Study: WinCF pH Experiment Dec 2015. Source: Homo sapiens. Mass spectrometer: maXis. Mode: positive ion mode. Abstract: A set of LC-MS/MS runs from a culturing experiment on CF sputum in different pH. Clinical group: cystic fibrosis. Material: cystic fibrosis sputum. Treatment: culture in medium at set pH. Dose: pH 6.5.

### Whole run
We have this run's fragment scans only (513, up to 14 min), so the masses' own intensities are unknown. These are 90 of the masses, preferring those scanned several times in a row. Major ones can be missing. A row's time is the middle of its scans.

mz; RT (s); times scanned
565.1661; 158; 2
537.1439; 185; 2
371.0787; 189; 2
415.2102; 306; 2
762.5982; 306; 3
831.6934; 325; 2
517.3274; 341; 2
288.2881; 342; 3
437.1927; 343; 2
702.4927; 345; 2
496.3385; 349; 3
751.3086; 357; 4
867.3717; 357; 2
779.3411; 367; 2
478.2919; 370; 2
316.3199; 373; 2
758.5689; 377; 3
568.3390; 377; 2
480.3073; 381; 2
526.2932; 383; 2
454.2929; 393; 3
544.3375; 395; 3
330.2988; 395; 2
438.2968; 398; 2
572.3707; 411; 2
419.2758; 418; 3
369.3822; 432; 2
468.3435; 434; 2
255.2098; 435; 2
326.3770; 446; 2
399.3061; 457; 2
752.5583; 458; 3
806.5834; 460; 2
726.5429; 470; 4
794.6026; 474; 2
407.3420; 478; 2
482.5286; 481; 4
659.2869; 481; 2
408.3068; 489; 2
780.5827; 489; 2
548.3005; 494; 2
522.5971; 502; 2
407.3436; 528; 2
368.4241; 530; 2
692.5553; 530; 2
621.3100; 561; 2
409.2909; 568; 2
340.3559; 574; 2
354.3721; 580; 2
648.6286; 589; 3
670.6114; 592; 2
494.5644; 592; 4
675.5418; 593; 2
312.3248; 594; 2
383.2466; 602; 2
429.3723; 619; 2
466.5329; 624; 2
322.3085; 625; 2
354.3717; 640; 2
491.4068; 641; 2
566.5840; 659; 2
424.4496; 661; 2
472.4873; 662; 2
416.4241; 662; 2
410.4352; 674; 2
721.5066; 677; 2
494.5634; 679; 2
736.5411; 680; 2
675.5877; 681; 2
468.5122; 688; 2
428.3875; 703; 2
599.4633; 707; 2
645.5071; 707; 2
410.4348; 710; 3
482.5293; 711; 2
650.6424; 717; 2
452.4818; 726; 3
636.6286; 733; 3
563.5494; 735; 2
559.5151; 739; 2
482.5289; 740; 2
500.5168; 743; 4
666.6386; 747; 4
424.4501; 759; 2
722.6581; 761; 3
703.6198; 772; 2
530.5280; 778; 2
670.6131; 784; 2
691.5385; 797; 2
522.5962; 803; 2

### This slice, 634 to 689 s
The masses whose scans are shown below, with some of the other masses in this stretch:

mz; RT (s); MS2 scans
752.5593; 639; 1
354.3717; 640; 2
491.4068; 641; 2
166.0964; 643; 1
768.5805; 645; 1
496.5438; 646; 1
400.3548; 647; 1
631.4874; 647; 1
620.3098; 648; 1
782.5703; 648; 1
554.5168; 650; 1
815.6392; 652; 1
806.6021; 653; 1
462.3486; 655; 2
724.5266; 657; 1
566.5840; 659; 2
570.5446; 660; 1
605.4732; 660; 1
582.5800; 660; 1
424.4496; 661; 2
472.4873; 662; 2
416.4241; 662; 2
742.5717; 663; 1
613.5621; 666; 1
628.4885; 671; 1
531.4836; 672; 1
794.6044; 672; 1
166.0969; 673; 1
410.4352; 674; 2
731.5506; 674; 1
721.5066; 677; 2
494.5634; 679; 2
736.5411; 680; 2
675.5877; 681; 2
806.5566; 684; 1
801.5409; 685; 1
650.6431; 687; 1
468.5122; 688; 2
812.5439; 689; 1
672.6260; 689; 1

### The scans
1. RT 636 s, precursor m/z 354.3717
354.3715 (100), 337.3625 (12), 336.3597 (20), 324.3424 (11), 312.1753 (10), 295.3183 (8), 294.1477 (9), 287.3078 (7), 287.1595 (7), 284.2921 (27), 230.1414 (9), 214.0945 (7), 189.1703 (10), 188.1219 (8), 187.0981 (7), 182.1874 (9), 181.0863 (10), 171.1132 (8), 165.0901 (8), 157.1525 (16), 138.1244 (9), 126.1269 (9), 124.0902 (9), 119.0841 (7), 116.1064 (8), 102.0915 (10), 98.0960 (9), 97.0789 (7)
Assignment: Best ion formula, uncertain: C23H48NO+. This scan alone may not settle the call.

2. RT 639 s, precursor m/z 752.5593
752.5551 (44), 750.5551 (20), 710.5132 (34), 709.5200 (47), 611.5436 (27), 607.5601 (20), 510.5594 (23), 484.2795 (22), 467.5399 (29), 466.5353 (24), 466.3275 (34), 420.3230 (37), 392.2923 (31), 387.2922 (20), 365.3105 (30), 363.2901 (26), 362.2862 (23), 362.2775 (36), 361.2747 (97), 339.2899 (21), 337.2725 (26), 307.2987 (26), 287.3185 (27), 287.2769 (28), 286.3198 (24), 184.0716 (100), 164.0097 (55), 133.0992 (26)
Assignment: Neutral losses: C3H6 to 710.5132, C2H8NO4P to 611.5436. No formula scored well. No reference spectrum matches.

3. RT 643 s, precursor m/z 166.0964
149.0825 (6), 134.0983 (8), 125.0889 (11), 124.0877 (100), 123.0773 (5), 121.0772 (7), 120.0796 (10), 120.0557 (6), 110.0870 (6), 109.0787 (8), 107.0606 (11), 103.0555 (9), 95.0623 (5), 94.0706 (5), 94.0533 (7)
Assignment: Ion formula C8H12N3O+; adduct and structure open. This scan alone may not settle the call.

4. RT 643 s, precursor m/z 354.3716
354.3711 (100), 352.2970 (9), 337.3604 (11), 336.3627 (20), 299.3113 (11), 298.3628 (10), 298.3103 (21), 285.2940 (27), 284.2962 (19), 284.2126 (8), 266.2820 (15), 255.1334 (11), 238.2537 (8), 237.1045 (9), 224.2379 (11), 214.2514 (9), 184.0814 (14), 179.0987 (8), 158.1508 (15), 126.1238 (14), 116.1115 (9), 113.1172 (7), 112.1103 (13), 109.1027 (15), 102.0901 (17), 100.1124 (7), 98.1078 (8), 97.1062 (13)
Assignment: Best ion formula, uncertain: C23H48NO+.

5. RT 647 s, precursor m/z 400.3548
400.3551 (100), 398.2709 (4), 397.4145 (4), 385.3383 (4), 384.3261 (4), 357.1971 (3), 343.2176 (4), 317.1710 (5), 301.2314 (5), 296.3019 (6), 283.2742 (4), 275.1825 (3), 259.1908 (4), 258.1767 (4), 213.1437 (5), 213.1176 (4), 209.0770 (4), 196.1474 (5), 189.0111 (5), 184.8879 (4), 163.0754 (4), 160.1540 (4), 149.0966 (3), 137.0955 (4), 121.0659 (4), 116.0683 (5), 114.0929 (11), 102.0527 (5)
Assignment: Best ion formula, uncertain: C27H46NO+. This scan alone may not settle the call.

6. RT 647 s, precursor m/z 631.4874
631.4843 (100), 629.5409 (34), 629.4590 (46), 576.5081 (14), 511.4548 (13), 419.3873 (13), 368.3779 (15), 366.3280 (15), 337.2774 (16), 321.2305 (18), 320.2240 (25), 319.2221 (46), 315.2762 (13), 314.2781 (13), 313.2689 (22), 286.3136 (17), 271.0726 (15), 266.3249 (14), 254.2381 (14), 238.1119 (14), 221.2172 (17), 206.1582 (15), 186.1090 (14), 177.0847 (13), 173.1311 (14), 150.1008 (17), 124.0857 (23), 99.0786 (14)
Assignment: Best ion formula, uncertain: C37H68NaO6+. This spectrum alone may not be enough to confirm it. Much of the strong signal is not assigned to this ion.

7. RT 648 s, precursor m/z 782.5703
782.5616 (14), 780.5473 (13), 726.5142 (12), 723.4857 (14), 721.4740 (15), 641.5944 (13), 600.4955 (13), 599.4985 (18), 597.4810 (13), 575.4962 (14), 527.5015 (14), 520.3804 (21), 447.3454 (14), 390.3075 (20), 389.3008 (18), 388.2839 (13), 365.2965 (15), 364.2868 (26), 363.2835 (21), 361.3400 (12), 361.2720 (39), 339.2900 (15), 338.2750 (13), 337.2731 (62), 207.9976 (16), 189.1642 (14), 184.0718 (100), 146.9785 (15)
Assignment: Tentatively the lipid PC 36:4 (C44H80NO8P, [M+H]+). This scan alone may not settle the call. Confidence 0.66.
Peak formulas, by exact mass:
  189.1642: C14H21+
  337.2731: C21H37O3+
  339.2900: C21H39O3+
  361.2720: C23H37O3+
  388.2839: C24H38NO3+
  389.3008: C25H41O3+
  447.3454: C28H47O4+
  527.5015: C33H67O4+
  597.4810: C32H70O7P+
  599.4985: C39H67O4+
  600.4955: C38H66NO4+
  782.5616: C44H81NO8P+ precursor

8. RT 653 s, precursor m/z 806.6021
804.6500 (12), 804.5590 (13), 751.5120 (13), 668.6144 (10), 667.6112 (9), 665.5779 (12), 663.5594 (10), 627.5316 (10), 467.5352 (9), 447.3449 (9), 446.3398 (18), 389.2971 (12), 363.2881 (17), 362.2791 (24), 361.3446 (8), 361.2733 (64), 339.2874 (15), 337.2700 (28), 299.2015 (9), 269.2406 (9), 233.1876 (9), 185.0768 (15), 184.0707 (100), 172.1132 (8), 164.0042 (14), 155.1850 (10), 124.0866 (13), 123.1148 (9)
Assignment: Best ion formula, uncertain: C47H85NO7P+. Confidence 0.68. Class: Glycerophospholipids.
Peak formulas, by exact mass:
  233.1876: C16H25O+
  299.2015: C20H27O2+
  337.2700: C21H37O3+
  339.2874: C21H39O3+
  361.2733: C23H37O3+
  361.3446: C25H45O+
  363.2881: C23H39O3+
  446.3398: C24H49NO4P+
  447.3449: C28H47O4+
  627.5316: C41H71O4+

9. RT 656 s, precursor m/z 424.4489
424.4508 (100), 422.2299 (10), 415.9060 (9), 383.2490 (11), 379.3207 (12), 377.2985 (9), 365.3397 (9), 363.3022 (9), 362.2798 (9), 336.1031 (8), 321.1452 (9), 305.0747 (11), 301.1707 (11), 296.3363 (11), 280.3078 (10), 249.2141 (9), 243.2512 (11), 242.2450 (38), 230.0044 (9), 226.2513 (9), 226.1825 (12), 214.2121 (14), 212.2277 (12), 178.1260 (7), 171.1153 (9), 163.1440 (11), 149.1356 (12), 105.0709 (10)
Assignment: Best ion formula, uncertain: C28H58NO+. Much of the strong signal is not assigned to this ion.

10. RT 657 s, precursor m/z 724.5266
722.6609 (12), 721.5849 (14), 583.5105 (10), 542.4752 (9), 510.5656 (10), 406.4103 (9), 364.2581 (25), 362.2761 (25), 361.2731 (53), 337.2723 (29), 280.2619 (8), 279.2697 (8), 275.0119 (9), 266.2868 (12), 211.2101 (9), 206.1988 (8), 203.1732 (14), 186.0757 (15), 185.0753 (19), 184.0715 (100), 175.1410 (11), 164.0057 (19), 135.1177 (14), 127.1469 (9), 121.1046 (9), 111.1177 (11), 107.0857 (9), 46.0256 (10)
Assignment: Best ion formula, uncertain: C41H75NO7P+. Confidence 0.58. Class: Glycerophospholipids.
Peak formulas, by exact mass:
  107.0857: C8H11+
  127.1469: C9H19+
  280.2619: C18H34NO+
  337.2723: C21H37O3+
  361.2731: C23H37O3+
  364.2581: C18H39NO4P+
  583.5105: C39H67O3+

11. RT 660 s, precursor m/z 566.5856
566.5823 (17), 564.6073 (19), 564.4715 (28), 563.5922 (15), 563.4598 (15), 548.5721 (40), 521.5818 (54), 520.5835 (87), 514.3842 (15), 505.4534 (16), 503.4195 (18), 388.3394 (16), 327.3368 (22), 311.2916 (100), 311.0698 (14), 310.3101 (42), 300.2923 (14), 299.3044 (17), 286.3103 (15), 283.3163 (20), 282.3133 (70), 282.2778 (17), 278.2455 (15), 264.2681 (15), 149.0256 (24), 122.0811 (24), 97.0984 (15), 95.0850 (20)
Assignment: Best ion formula, uncertain: C37H76NO2+.

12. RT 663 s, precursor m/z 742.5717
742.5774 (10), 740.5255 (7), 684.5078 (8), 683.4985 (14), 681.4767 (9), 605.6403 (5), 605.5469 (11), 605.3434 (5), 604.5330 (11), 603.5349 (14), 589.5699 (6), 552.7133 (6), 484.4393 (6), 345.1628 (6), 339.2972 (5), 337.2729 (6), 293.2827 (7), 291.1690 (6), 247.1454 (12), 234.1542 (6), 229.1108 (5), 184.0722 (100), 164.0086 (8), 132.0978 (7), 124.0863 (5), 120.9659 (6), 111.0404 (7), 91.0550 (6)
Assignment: Ion C42H81NO7P+, likely [M+H]+ of C42H80NO7P; structure open. Confidence 0.86. Class: Glycerophospholipids.
Peak formulas, by exact mass:
  91.0550: C7H7+
  291.1690: C14H28O4P+
  293.2827: C20H37O+
  337.2729: C21H37O3+
  603.5349: C39H71O4+
  605.5469: C39H73O4+
  683.4985: C39H72O7P+ loss of C3H9N
  742.5774: C42H81NO7P+ precursor

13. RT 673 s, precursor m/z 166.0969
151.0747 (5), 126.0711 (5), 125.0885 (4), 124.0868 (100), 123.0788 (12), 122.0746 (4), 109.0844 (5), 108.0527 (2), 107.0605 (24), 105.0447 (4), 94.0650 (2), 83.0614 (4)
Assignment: Ion C8H12N3O+, likely [M+H]+ of C8H11N3O; structure open. Confidence 0.92. Class: Organonitrogen compounds.
Candidates for C8H11N3O [M+H]+, with the chance of each:
  N-(4,6-dimethylpyrimidin-2-yl)acetamide, CC(=O)Nc1nc(C)cc(C)n1 (5%)
  N-(2,5-dimethylpyrimidin-4-yl)acetamide, CC(=O)Nc1nc(C)ncc1C (in silico) (5%)
  something else (90%)
Peak formulas, by exact mass:
  107.0605: C6H7N2+ loss of C2H5NO
  123.0788: C6H9N3+•
  124.0868: C6H10N3+ loss of C2H2O

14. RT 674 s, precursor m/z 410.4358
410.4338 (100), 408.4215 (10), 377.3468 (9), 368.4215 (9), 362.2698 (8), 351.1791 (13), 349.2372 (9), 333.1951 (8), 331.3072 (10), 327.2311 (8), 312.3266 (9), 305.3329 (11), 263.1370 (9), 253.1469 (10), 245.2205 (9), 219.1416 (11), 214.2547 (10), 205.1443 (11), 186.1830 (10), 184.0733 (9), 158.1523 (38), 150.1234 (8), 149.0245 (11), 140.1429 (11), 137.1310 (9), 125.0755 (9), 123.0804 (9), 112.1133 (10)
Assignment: Small ions: 140.1429 C9H18N+, 123.0804 C8H11O+. No formula scored well. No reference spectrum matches.

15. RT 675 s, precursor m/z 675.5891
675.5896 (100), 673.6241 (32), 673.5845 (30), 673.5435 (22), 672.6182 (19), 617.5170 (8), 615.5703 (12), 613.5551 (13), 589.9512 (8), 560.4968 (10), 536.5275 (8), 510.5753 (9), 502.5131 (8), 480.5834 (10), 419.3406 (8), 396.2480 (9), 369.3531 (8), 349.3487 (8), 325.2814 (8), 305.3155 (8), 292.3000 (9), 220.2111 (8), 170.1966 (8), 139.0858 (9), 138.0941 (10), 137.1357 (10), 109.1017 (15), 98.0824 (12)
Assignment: Best ion formula, uncertain: C43H79O5+.

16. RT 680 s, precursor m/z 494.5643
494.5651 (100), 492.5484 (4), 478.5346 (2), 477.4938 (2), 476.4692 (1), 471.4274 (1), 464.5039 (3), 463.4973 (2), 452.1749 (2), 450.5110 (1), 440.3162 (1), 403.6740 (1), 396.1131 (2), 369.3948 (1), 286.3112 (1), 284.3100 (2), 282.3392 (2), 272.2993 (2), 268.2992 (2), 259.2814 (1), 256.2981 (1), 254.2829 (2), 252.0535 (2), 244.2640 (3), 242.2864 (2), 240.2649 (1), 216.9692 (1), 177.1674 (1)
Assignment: Best ion formula, uncertain: C34H72N+.

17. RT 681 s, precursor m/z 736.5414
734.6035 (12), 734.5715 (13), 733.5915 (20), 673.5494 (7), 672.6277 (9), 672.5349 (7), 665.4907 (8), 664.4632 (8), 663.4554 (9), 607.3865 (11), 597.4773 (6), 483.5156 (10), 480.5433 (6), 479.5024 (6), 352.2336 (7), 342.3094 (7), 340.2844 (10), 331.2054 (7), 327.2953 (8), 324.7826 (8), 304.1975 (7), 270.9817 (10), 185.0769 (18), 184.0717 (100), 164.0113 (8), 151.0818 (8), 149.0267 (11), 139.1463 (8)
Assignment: Tentatively the lipid PS O-33:0 (C39H78NO9P, [M+H]+). Confidence 0.58.
Peak formulas, by exact mass:
  331.2054: C24H27O+
  340.2844: C20H38NO3+
  663.4554: C35H68O9P+ loss of C4H11N
  665.4907: C39H70O6P+

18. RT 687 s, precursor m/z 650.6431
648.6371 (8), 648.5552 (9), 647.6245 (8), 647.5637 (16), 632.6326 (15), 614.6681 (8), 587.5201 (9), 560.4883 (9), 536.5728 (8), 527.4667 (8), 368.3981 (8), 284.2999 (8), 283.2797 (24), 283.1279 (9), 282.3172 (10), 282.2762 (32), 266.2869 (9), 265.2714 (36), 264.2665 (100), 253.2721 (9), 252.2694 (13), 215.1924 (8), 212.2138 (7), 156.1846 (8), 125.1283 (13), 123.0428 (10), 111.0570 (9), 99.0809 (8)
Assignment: ceramide; Cer 18:1;O2/24:0; C42H83NO3; [M+H]+.
Peak formulas, by exact mass:
  99.0809: C6H11O+
  123.0428: C7H7O2+
  252.2694: C17H34N+
  264.2665: C18H34N+
  282.2762: C18H36NO+
  536.5728: C36H74NO+
  632.6326: C42H82NO2+ loss of H2O

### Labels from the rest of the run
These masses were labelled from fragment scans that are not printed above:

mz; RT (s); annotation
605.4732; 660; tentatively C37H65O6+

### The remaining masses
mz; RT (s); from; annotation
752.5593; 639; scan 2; unassigned
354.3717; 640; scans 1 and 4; tentatively C23H48NO+
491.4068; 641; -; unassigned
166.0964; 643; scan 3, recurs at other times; probably C8H12N3O+ (perhaps background, or a peak's tail)
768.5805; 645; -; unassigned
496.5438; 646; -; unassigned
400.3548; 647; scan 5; tentatively C27H46NO+
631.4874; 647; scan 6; tentatively C37H68NaO6+ (the spectrum may be mixed)
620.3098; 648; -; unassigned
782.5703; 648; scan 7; tentatively PC 36:4, C44H80NO8P [M+H]+
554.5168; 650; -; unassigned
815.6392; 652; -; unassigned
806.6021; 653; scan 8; tentatively C47H85NO7P+
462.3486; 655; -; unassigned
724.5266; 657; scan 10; tentatively C41H75NO7P+
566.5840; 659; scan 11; tentatively C37H76NO2+
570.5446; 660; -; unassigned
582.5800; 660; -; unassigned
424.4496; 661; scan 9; tentatively C28H58NO+ (the spectrum may be mixed)
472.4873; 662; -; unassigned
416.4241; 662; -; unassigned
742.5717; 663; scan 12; probably C42H80NO7P [M+H]+
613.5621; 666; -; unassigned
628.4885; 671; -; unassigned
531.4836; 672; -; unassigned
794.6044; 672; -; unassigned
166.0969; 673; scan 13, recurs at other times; probably C8H11N3O [M+H]+ (perhaps background, or a peak's tail)
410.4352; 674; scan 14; unassigned
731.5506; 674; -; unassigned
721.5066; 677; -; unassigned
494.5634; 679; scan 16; tentatively C34H72N+
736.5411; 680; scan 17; tentatively PS O-33:0, C39H78NO9P [M+H]+
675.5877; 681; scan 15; tentatively C43H79O5+
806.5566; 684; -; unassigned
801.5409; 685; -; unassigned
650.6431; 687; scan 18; Cer 18:1;O2/24:0, C42H83NO3 [M+H]+
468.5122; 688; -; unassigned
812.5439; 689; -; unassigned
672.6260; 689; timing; probably [M+Na]+ of the molecule that gives 650.6431 (Cer 18:1;O2/24:0)

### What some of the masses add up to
- At 687 s, 2 masses probably come from one molecule, Cer 18:1;O2/24:0 (C42H83NO3): 650.6431 [M+H]+ and 672.6260 [M+Na]+.